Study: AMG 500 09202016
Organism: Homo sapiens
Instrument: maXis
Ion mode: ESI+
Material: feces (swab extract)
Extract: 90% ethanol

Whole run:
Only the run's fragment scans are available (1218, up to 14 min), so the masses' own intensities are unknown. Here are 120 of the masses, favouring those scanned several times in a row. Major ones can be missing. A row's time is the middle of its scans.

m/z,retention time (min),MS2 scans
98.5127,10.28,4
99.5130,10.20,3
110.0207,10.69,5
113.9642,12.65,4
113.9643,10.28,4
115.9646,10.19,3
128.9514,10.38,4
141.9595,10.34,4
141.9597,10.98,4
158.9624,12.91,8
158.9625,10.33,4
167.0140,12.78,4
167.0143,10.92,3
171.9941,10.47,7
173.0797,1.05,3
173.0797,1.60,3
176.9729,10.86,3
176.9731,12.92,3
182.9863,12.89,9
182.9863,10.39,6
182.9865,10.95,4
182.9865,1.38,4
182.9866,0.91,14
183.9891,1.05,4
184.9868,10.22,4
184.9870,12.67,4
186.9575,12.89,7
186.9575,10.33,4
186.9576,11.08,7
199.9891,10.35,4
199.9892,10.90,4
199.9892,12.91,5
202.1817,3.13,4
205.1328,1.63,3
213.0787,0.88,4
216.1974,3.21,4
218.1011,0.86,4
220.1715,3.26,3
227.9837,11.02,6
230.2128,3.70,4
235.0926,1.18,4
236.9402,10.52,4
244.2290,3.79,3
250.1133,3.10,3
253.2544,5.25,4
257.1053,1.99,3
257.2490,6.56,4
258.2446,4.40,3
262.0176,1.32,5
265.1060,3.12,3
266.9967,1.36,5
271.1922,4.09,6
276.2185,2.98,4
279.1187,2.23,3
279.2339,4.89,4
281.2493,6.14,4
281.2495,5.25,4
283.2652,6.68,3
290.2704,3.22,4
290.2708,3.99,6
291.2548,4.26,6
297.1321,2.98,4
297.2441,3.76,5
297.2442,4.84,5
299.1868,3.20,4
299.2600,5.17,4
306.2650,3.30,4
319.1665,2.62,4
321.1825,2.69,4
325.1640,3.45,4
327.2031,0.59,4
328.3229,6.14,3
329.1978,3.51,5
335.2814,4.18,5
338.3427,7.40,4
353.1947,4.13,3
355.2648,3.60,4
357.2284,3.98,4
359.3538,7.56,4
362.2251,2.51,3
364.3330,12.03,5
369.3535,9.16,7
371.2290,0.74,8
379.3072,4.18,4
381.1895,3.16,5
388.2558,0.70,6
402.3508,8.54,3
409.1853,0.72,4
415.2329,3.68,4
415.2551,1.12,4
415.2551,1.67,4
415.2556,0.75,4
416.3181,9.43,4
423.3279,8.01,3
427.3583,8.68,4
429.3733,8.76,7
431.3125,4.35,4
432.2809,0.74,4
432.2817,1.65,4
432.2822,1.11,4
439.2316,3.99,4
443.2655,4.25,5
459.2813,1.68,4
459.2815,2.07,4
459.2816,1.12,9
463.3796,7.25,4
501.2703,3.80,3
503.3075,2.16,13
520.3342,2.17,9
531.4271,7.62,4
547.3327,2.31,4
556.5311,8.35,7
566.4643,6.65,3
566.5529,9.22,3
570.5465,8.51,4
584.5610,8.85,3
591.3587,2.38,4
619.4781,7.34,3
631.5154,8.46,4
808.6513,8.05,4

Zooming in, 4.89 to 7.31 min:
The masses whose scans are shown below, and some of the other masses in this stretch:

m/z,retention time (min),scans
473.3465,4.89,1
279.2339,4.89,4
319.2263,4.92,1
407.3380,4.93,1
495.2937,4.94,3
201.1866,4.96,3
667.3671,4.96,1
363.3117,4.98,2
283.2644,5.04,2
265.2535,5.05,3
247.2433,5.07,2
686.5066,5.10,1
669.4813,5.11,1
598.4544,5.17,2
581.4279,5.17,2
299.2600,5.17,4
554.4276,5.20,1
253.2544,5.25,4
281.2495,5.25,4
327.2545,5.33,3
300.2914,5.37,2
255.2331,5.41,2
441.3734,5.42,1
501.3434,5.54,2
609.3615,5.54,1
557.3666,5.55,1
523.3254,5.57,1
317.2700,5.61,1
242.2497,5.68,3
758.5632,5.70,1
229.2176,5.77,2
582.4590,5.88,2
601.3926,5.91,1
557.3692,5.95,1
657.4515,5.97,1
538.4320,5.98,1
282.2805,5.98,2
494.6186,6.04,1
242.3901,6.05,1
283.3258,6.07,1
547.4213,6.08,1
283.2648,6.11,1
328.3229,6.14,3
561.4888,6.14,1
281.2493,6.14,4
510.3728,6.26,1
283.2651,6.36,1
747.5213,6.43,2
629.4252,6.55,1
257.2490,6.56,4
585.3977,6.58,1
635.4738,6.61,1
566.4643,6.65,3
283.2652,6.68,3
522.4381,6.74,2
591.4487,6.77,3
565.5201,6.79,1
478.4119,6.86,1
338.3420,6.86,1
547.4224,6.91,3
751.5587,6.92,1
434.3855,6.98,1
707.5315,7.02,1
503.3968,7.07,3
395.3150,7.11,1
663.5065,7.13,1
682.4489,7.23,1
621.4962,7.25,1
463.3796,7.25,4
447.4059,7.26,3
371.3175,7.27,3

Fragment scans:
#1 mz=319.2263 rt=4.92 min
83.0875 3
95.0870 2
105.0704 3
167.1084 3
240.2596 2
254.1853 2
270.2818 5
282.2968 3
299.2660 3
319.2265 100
Tentative composition C20H31O3+. This scan alone may not settle the call.

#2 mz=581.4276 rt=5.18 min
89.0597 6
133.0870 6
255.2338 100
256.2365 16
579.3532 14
Tentatively CCCCCCCCCCCCCC(=O)OCCOCCOCCOCCOCCOCCOCCOCCO or a related isomer (C30H60O10, [M+H]+).
Peaks:
  255.2338 = C16H31O2+
  133.0870 = C6H13O3+
  89.0597 = C4H9O2+

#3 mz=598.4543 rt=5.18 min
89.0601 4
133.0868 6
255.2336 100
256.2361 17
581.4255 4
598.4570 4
Elutes with scan 2, and the two masses fit one molecule, C30H60O10, as [M+H]+ there and [M+NH4]+ here. [M+NH4]+ of C30H60O10; probably CCCCCCCCCCCCCC(=O)OCCOCCOCCOCCOCCOCCOCCOCCO or a near isomer. Likely class: Fatty Acyls.
Peaks:
  598.4570 = C30H64NO10+ precursor
  581.4255 = C30H61O10+ (loss of NH3)
  255.2336 = C16H31O2+
  133.0868 = C6H13O3+
  89.0601 = C4H9O2+

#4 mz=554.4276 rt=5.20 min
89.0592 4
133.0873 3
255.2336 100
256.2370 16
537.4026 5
[M+NH4]+ of C28H56O9; probably CCCCCCCCCCCCCC(=O)OCCOCCOCCOCCOCCOCCOCCO or a near isomer. Likely class: Fatty Acyls.
Peaks:
  537.4026 = C28H57O9+ (loss of NH3)
  255.2336 = C16H31O2+

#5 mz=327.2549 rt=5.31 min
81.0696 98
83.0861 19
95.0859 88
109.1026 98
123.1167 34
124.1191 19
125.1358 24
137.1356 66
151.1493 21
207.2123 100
Tentative composition C19H35O4+.
Peaks:
  207.2123 = C15H27+
  151.1493 = C11H19+
  123.1167 = C9H15+
  109.1026 = C8H13+
  95.0859 = C7H11+
  83.0861 = C6H11+
  81.0696 = C6H9+

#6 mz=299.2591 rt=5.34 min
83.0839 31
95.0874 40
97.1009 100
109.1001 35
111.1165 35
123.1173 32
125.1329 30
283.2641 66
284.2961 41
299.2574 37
The ion is C18H35O3+.

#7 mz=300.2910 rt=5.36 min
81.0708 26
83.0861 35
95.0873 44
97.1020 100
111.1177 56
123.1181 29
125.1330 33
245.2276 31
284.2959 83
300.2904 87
Likely formula C18H37NO2 ([M+H]+, ion C18H38NO2+).
Possible structures for C18H37NO2 [M+H]+ (probability):
  Palmitoylethanolamide, CCCCCCCCCCCCCCCC(=O)NCCO: 0.15
  not listed: 0.85
Peaks:
  300.2904 = C18H38NO2+ precursor
  125.1330 = C9H17+
  123.1181 = C9H15+
  111.1177 = C8H15+
  97.1020 = C7H13+
  95.0873 = C7H11+
  83.0861 = C6H11+
  81.0708 = C6H9+

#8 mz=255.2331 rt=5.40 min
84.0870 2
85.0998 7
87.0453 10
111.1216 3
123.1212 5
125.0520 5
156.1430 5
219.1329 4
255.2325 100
Likely formula C16H30O2 ([M+H]+, ion C16H31O2+).

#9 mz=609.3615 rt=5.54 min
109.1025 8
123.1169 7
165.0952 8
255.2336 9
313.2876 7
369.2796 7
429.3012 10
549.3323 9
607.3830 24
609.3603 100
Losses from the precursor: C6H12O6 to 429.3012. Low-mass fragments fit 109.1025 C8H13+. No formula scored well. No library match.

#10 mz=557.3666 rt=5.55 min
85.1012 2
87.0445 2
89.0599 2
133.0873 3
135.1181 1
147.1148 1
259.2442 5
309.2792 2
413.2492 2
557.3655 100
Tentatively CCCCCCCCCCCCCCCC(=O)OCCOCCOCCOCCOCCOCC(=O)O or a related isomer (C28H54O9, [M+Na]+). This scan alone may not settle the call.
Peaks:
  557.3655 = C28H54NaO9+ precursor
  413.2492 = C20H38NaO7+
  259.2442 = C19H31+
  135.1181 = C10H15+
  133.0873 = C6H13O3+
  89.0599 = C4H9O2+
  87.0445 = C4H7O2+
  85.1012 = C6H13+

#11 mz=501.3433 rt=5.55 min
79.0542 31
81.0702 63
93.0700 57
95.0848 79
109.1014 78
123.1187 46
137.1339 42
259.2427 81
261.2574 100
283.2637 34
Low-mass fragments fit 137.1339 C10H17+, 123.1187 C9H15+. Tentative formulas, best first: C27H49O8+, score 0.48. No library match.

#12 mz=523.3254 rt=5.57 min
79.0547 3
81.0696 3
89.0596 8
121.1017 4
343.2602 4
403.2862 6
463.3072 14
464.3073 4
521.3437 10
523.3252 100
Losses from the precursor: C2H4O2 to 463.3072, C6H12O6 to 343.2602. Low-mass fragments fit 89.0596 C4H9O2+, 79.0547 C6H7+. Commonly read as 89.0596 (polyethylene glycol unit), though other structures fit. No formula scored well. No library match.

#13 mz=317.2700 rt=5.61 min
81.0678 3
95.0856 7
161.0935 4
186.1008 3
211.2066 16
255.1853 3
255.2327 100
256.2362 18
[M+H]+ of C18H36O4; probably 2-(2-hydroxyethoxy)ethyl tetradecanoate, CCCCCCCCCCCCCC(=O)OCCOCCO or a near isomer. Likely class: Fatty Acyls.
Peaks:
  255.2327 = C16H31O2+ (loss of C2H6O2)
  211.2066 = C14H27O+
  95.0856 = C7H11+

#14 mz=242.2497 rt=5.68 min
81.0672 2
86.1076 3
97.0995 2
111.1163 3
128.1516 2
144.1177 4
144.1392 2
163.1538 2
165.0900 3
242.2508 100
Tentative composition C15H32NO+. This scan alone may not settle the call.

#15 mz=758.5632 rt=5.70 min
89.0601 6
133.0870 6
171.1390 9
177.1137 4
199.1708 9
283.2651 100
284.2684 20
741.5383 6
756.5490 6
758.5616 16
Tentatively CCCCCCCCCCCCCCCC(=O)OCCOCCOCCOCCOCCOCCOCCOCCOCCOCCOCCO or a related isomer (C38H76O13, [M+NH4]+). Likely class: Fatty Acyls.
Peaks:
  758.5616 = C38H80NO13+ precursor
  741.5383 = C38H77O13+ (loss of NH3)
  283.2651 = C18H35O2+
  199.1708 = C12H23O2+
  177.1137 = C8H17O4+
  171.1390 = C10H19O2+
  133.0870 = C6H13O3+
  89.0601 = C4H9O2+

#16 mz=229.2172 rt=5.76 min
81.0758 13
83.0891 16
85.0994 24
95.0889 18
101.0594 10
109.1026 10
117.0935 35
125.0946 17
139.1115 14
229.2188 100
Likely formula C14H28O2 ([M+H]+, ion C14H29O2+). Some main peaks are unassigned, so the spectrum may be mixed.

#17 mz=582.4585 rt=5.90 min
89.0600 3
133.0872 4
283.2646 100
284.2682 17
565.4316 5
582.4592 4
[M+NH4]+ of C30H60O9; probably CCCCCCCCCCCCCCCC(=O)OCCOCCOCCOCCOCCOCCOCCO or a near isomer. Likely class: Fatty Acyls.
Peaks:
  582.4592 = C30H64NO9+ precursor
  565.4316 = C30H61O9+ (loss of NH3)
  283.2646 = C18H35O2+
  133.0872 = C6H13O3+

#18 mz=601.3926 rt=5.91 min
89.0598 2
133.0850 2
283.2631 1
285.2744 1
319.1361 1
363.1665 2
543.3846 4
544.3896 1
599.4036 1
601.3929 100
The ion is C30H58NaO10+. This scan alone may not settle the call.

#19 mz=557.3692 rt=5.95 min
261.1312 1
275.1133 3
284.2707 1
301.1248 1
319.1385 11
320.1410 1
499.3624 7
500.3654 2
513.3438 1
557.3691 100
[M+Na]+ of C28H54O9; probably CCCCCCCCCCCCCCCC(=O)OCCOCCOCCOCCOCCOCC(=O)O or a near isomer. Likely class: Carboxylic acids and derivatives.

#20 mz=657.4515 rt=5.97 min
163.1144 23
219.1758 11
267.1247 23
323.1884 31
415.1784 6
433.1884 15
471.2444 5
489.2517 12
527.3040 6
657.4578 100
Tentative composition C34H66NaO10+. This ion alone may not settle the call.

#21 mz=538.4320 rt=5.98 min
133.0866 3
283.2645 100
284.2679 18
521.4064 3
[M+NH4]+ of C28H56O8; probably CCCCCCCCCCCCCCCC(=O)OCCOCCOCCOCCOCCOCCO or a near isomer. Likely class: Fatty Acyls.
Peaks:
  283.2645 = C18H35O2+

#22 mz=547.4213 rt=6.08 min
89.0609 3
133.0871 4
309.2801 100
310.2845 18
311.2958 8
Tentatively CCCCCCCCC=CCCCCCCCC(=O)OCCOCCOCCOCCOCCOCCO or a related isomer (C30H58O8, [M+H]+). Likely class: Fatty Acyls.
Peaks:
  311.2958 = C20H39O2+
  309.2801 = C20H37O2+

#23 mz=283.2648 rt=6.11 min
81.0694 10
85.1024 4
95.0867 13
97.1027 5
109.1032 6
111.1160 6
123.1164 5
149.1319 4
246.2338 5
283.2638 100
Likely formula C18H34O2 ([M+H]+, ion C18H35O2+).
Peaks:
  283.2638 = C18H35O2+ precursor
  149.1319 = C11H17+
  123.1164 = C9H15+
  111.1160 = C8H15+
  109.1032 = C8H13+
  97.1027 = C7H13+
  95.0867 = C7H11+
  85.1024 = C6H13+
  81.0694 = C6H9+

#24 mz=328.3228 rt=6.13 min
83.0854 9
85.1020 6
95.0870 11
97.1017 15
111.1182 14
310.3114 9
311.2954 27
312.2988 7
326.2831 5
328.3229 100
[M+H]+ of C20H41NO2; probably NAE 18:0, CCCCCCCCCCCCCCCCCC(=O)NCCO or a near isomer.
Possible structures for C20H41NO2 [M+H]+ (probability):
  NAE 18:0, CCCCCCCCCCCCCCCCCC(=O)NCCO: 0.48
  2-aminoethyl octadecanoate, CCCCCCCCCCCCCCCCCC(=O)OCCN: 0.06
  not listed: 0.46
Peaks:
  328.3229 = C20H42NO2+ precursor
  311.2954 = C20H39O2+ (loss of NH3)
  310.3114 = C20H40NO+ (loss of H2O)
  111.1182 = C8H15+
  97.1017 = C7H13+
  95.0870 = C7H11+
  85.1020 = C6H13+
  83.0854 = C6H11+

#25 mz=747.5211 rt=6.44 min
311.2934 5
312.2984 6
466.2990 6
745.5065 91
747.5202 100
Tentative composition C38H76NaO12+.

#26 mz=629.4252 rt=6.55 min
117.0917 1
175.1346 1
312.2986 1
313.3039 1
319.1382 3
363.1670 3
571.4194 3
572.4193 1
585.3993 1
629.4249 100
Tentatively CCCCCCCCCCCCCCCCCC(=O)OCCOCCOCCOCCOCCOCCOCC(=O)O or a related isomer (C32H62O10, [M+Na]+).
Peaks:
  629.4249 = C32H62NaO10+ precursor
  175.1346 = C9H19O3+
  117.0917 = C6H13O2+

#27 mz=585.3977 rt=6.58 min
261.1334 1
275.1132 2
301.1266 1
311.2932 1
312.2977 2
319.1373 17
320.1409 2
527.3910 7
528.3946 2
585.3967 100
[M+Na]+ of C30H58O9; probably CCCCCCCCCCCCCCCCCC(=O)OCCOCCOCCOCCOCCOCC(=O)O or a near isomer. Likely class: Carboxylic acids and derivatives.
Peaks:
  585.3967 = C30H58NaO9+ precursor
  527.3910 = C28H56NaO7+ (loss of C2H2O2)
  311.2932 = C20H39O2+

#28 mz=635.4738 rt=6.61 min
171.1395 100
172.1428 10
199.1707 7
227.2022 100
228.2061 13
Tentatively CCCCCCCCCCCC(=O)OCCOCCOCCOCCOCCOCCOCCOC(=O)CCCCCCC or a related isomer (C34H66O10, [M+H]+).
Peaks:
  227.2022 = C14H27O2+
  199.1707 = C12H23O2+
  171.1395 = C10H19O2+

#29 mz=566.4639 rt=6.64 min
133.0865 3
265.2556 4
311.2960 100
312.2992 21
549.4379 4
[M+NH4]+ of C30H60O8; probably CCCCCCCCCCCCCCCCCC(=O)OCCOCCOCCOCCOCCOCCO or a near isomer. Likely class: Fatty Acyls.
Peaks:
  549.4379 = C30H61O8+ (loss of NH3)
  311.2960 = C20H39O2+

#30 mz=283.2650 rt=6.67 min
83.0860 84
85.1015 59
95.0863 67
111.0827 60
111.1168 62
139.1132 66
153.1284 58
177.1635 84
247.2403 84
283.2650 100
The ion is C18H35O2+. Possibly formed in the source.
Peaks:
  283.2650 = C18H35O2+ precursor
  153.1284 = C10H17O+
  139.1132 = C9H15O+
  111.1168 = C8H15+
  95.0863 = C7H11+
  85.1015 = C6H13+
  83.0860 = C6H11+

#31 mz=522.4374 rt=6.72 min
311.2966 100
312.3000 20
The ion is C28H60NO7+. Some main peaks are unassigned, so the spectrum may be mixed.

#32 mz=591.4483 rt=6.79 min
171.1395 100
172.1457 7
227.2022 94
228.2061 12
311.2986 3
[M+H]+ of C32H62O9; probably CCCCCCCCCCCC(=O)OCCOCCOCCOCCOCCOCCOC(=O)CCCCCCC or a near isomer.
Peaks:
  227.2022 = C14H27O2+
  171.1395 = C10H19O2+

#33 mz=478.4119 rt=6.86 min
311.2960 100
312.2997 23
The ion is C26H56NO6+. Some main peaks are unassigned, so the spectrum may be mixed.

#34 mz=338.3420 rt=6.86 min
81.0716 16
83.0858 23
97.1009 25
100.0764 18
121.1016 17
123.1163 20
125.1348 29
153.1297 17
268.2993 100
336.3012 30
Likely formula C22H43NO ([M+H]+, ion C22H44NO+). This scan alone may not settle the call.
Peaks:
  268.2993 = C18H38N+ (loss of C4H6O)
  153.1297 = C10H17O+
  123.1163 = C9H15+
  121.1016 = C9H13+
  100.0764 = C5H10NO+
  97.1009 = C7H13+
  83.0858 = C6H11+
  81.0716 = C6H9+

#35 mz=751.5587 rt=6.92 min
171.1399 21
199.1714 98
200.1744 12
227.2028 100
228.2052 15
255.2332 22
Tentative composition C40H79O12+. This ion alone may not settle the call.
Peaks:
  255.2332 = C16H31O2+
  227.2028 = C14H27O2+
  199.1714 = C12H23O2+
  171.1399 = C10H19O2+

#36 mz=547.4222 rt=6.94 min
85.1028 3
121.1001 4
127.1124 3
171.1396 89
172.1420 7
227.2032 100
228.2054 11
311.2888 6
Tentatively CCCCCCCCCCCC(=O)OCCOCCOCCOCCOCCOC(=O)CCCCCCC or a related isomer (C30H58O8, [M+H]+).
Peaks:
  227.2032 = C14H27O2+
  171.1396 = C10H19O2+

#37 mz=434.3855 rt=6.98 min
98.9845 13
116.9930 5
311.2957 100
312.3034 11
The ion is C24H52NO5+. Some main peaks are unassigned, so the spectrum may be mixed.

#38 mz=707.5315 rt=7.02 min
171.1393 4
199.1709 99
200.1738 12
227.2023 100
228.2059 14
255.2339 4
[M+H]+ of C38H74O11; probably CCCCCCCCCCCC(=O)OCCOCCOCCOCCOCCOCCOCCOCCOC(=O)CCCCCCCCC or a near isomer. Likely class: Glycerolipids.
Peaks:
  227.2023 = C14H27O2+
  199.1709 = C12H23O2+
  171.1393 = C10H19O2+

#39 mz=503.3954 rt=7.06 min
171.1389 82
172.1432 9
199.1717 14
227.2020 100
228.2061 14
Tentatively CCCCCCCCCCCC(=O)OCCOCCOCCOCCOC(=O)CCCCCCC or a related isomer (C28H54O7, [M+H]+).
Peaks:
  227.2020 = C14H27O2+
  199.1717 = C12H23O2+
  171.1389 = C10H19O2+

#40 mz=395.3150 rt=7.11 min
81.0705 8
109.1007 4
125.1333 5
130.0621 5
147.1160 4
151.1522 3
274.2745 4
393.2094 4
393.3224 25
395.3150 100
The ion is C22H44NaO4+. This ion alone may not settle the call.

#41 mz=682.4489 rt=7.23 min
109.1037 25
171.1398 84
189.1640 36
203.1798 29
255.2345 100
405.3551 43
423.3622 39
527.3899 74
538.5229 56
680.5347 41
Tentatively 7-Epizucchini factor A, CC1(COC(=O)c2ccccc2)CCC2(C)CCC3(C)C4=C(CCC3(C)C2C1)C1(C)CCC(OC(=O)c2ccc(N)cc2)C(C)(C)C1CC4O or a related isomer (C44H59NO5, [M+H]+). This scan alone may not settle the call.
Possible structures for C44H59NO5 [M+H]+ (probability):
  7-Epizucchini factor A, CC1(COC(=O)c2ccccc2)CCC2(C)CCC3(C)C4=C(CCC3(C)C2C1)C1(C)CCC(OC(=O)c2ccc(N)cc2)C(C)(C)C1CC4O: 0.30
  not listed: 0.70
Peaks:
  527.3899 = C37H51O2+
  423.3622 = C30H47O+
  405.3551 = C30H45+
  255.2345 = C16H31O2+
  203.1798 = C15H23+
  189.1640 = C14H21+
  171.1398 = C10H19O2+

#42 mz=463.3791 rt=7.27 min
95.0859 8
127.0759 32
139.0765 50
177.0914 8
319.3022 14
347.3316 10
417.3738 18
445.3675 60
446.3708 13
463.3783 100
Likely formula C29H50O4 ([M+H]+, ion C29H51O4+).
Possible structures for C29H50O4 [M+H]+ (probability):
  Alpha-Tocospiro A, CC(=O)C1(O)C(C)=C(C)C(=O)C12CCC(C)(CCCC(C)CCCC(C)CCCC(C)C)O2: 0.15
  CC(=O)C12OC(C)(CCCC(C)CCCC(C)CCCC(C)C)CCC1(O)C(=O)C(C)=C2C: 0.09
  CC1=C(CCC(C)(O)CCCC(C)CCCC(C)CCCC(C)C)C(=O)C2(C)OC2(C)C1=O: 0.05
  CC1=C(C)C(=O)C2(C)OC(C)(CCCC(C)CCCC(C)CCCC(C)C)CCC2(O)C1=O: 0.04
  CC1=C(C)C(=O)C2(CCC(C)(O)CCCC(C)CCCC(C)CCCC(C)C)OC2(C)C1=O: 0.04
  not listed: 0.63
Peaks:
  463.3783 = C29H51O4+ precursor
  445.3675 = C29H49O3+ (loss of H2O)
  417.3738 = C28H49O2+ (loss of CH2O2)
  347.3316 = C24H43O+
  319.3022 = C22H39O+
  177.0914 = C11H13O2+
  139.0765 = C8H11O2+
  127.0759 = C7H11O2+
  95.0859 = C7H11+

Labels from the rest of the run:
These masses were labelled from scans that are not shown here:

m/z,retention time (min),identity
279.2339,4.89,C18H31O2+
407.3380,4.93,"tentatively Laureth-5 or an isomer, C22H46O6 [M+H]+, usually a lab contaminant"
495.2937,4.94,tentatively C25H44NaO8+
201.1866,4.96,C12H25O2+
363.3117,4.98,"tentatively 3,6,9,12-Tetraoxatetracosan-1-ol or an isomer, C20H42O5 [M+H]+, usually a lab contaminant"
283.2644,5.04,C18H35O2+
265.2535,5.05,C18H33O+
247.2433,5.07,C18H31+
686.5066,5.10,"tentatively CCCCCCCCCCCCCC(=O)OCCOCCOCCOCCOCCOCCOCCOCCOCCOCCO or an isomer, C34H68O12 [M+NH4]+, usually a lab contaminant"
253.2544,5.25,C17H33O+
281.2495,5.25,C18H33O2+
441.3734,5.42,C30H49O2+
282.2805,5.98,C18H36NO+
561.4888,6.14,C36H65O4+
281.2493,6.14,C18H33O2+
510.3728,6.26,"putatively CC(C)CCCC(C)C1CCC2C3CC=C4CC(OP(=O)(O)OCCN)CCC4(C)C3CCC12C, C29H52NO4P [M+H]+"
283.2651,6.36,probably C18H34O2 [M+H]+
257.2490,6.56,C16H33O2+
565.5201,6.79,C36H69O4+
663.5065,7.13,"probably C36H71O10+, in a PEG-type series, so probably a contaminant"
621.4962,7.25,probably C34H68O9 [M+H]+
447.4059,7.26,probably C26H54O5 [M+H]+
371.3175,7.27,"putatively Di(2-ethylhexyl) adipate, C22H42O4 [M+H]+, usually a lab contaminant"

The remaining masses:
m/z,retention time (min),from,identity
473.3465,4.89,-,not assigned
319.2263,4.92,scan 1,tentatively C20H31O3+
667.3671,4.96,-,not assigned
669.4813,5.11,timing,"probably [M+H]+ of the molecule that gives 686.5066 (C34H68O12), usually a lab contaminant"
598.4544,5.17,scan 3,"likely CCCCCCCCCCCCCC(=O)OCCOCCOCCOCCOCCOCCOCCOCCO or an isomer, C30H60O10 [M+NH4]+, usually a lab contaminant"
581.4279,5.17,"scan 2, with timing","probably [M+H]+ of the molecule that gives 598.4544 (likely CCCCCCCCCCCCCC(=O)OCCOCCOCCOCCOCCOCCOCCOCCO or an isomer), usually a lab contaminant"
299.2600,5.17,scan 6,probably C18H35O3+
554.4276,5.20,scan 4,"likely CCCCCCCCCCCCCC(=O)OCCOCCOCCOCCOCCOCCOCCO or an isomer, C28H56O9 [M+NH4]+, usually a lab contaminant"
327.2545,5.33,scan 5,tentatively C19H35O4+
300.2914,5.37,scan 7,probably C18H37NO2 [M+H]+
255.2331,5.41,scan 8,probably C16H30O2 [M+H]+
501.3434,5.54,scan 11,not assigned
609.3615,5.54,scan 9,not assigned
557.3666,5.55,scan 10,"tentatively CCCCCCCCCCCCCCCC(=O)OCCOCCOCCOCCOCCOCC(=O)O or an isomer, C28H54O9 [M+Na]+, usually a lab contaminant"
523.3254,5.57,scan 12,not assigned
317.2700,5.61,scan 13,"likely 2-(2-hydroxyethoxy)ethyl tetradecanoate or an isomer, C18H36O4 [M+H]+, usually a lab contaminant"
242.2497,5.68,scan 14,tentatively C15H32NO+
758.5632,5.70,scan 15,"tentatively CCCCCCCCCCCCCCCC(=O)OCCOCCOCCOCCOCCOCCOCCOCCOCCOCCOCCO or an isomer, C38H76O13 [M+NH4]+, usually a lab contaminant"
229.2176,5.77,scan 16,probably C14H28O2 [M+H]+ (the spectrum may be mixed)
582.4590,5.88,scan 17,"likely CCCCCCCCCCCCCCCC(=O)OCCOCCOCCOCCOCCOCCOCCO or an isomer, C30H60O9 [M+NH4]+, usually a lab contaminant"
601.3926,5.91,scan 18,probably C30H58NaO10+
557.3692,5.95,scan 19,"likely CCCCCCCCCCCCCCCC(=O)OCCOCCOCCOCCOCCOCC(=O)O or an isomer, C28H54O9 [M+Na]+, usually a lab contaminant"
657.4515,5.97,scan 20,tentatively C34H66NaO10+
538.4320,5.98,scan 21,"likely CCCCCCCCCCCCCCCC(=O)OCCOCCOCCOCCOCCOCCO or an isomer, C28H56O8 [M+NH4]+, usually a lab contaminant"
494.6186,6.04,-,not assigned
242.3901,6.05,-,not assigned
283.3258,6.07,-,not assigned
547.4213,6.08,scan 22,"tentatively CCCCCCCCC=CCCCCCCCC(=O)OCCOCCOCCOCCOCCOCCO or an isomer, C30H58O8 [M+H]+, usually a lab contaminant"
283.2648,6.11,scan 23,probably C18H34O2 [M+H]+
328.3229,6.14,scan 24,"likely NAE 18:0 or an isomer, C20H41NO2 [M+H]+"
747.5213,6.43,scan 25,tentatively C38H76NaO12+
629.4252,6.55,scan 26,"tentatively CCCCCCCCCCCCCCCCCC(=O)OCCOCCOCCOCCOCCOCCOCC(=O)O or an isomer, C32H62O10 [M+Na]+, usually a lab contaminant"
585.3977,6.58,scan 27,"likely CCCCCCCCCCCCCCCCCC(=O)OCCOCCOCCOCCOCCOCC(=O)O or an isomer, C30H58O9 [M+Na]+, usually a lab contaminant"
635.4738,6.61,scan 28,"tentatively CCCCCCCCCCCC(=O)OCCOCCOCCOCCOCCOCCOCCOC(=O)CCCCCCC or an isomer, C34H66O10 [M+H]+, usually a lab contaminant"
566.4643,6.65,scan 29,"likely CCCCCCCCCCCCCCCCCC(=O)OCCOCCOCCOCCOCCOCCO or an isomer, C30H60O8 [M+NH4]+, usually a lab contaminant"
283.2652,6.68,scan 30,C18H35O2+
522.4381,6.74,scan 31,probably C28H60NO7+ (the spectrum may be mixed)
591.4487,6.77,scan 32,"likely CCCCCCCCCCCC(=O)OCCOCCOCCOCCOCCOCCOC(=O)CCCCCCC or an isomer, C32H62O9 [M+H]+, usually a lab contaminant"
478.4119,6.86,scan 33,probably C26H56NO6+ (the spectrum may be mixed)
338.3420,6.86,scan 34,probably C22H43NO [M+H]+
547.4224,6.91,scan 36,"tentatively CCCCCCCCCCCC(=O)OCCOCCOCCOCCOCCOC(=O)CCCCCCC or an isomer, C30H58O8 [M+H]+, usually a lab contaminant"
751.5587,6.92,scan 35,"tentatively C40H79O12+, in a PEG-type series, so probably a contaminant"
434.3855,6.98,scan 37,probably C24H52NO5+ (the spectrum may be mixed)
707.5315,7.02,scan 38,"likely CCCCCCCCCCCC(=O)OCCOCCOCCOCCOCCOCCOCCOCCOC(=O)CCCCCCCCC or an isomer, C38H74O11 [M+H]+, usually a lab contaminant"
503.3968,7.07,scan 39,"tentatively CCCCCCCCCCCC(=O)OCCOCCOCCOCCOC(=O)CCCCCCC or an isomer, C28H54O7 [M+H]+, usually a lab contaminant"
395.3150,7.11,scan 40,probably C22H44NaO4+
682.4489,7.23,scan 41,"tentatively 7-Epizucchini factor A or an isomer, C44H59NO5 [M+H]+"
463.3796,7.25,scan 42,probably C29H50O4 [M+H]+

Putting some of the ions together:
- At 5.10 min, 2 masses probably come from one molecule, tentatively CCCCCCCCCCCCCC(=O)OCCOCCOCCOCCOCCOCCOCCOCCOCCOCCO or an isomer (C34H68O12), usually a lab contaminant: 686.5066 [M+NH4]+ and 669.4813 [M+H]+.
- At 5.17 min, 2 masses probably come from one molecule, likely CCCCCCCCCCCCCC(=O)OCCOCCOCCOCCOCCOCCOCCOCCO or an isomer (C30H60O10), usually a lab contaminant: 598.4544 [M+NH4]+ and 581.4279 [M+H]+.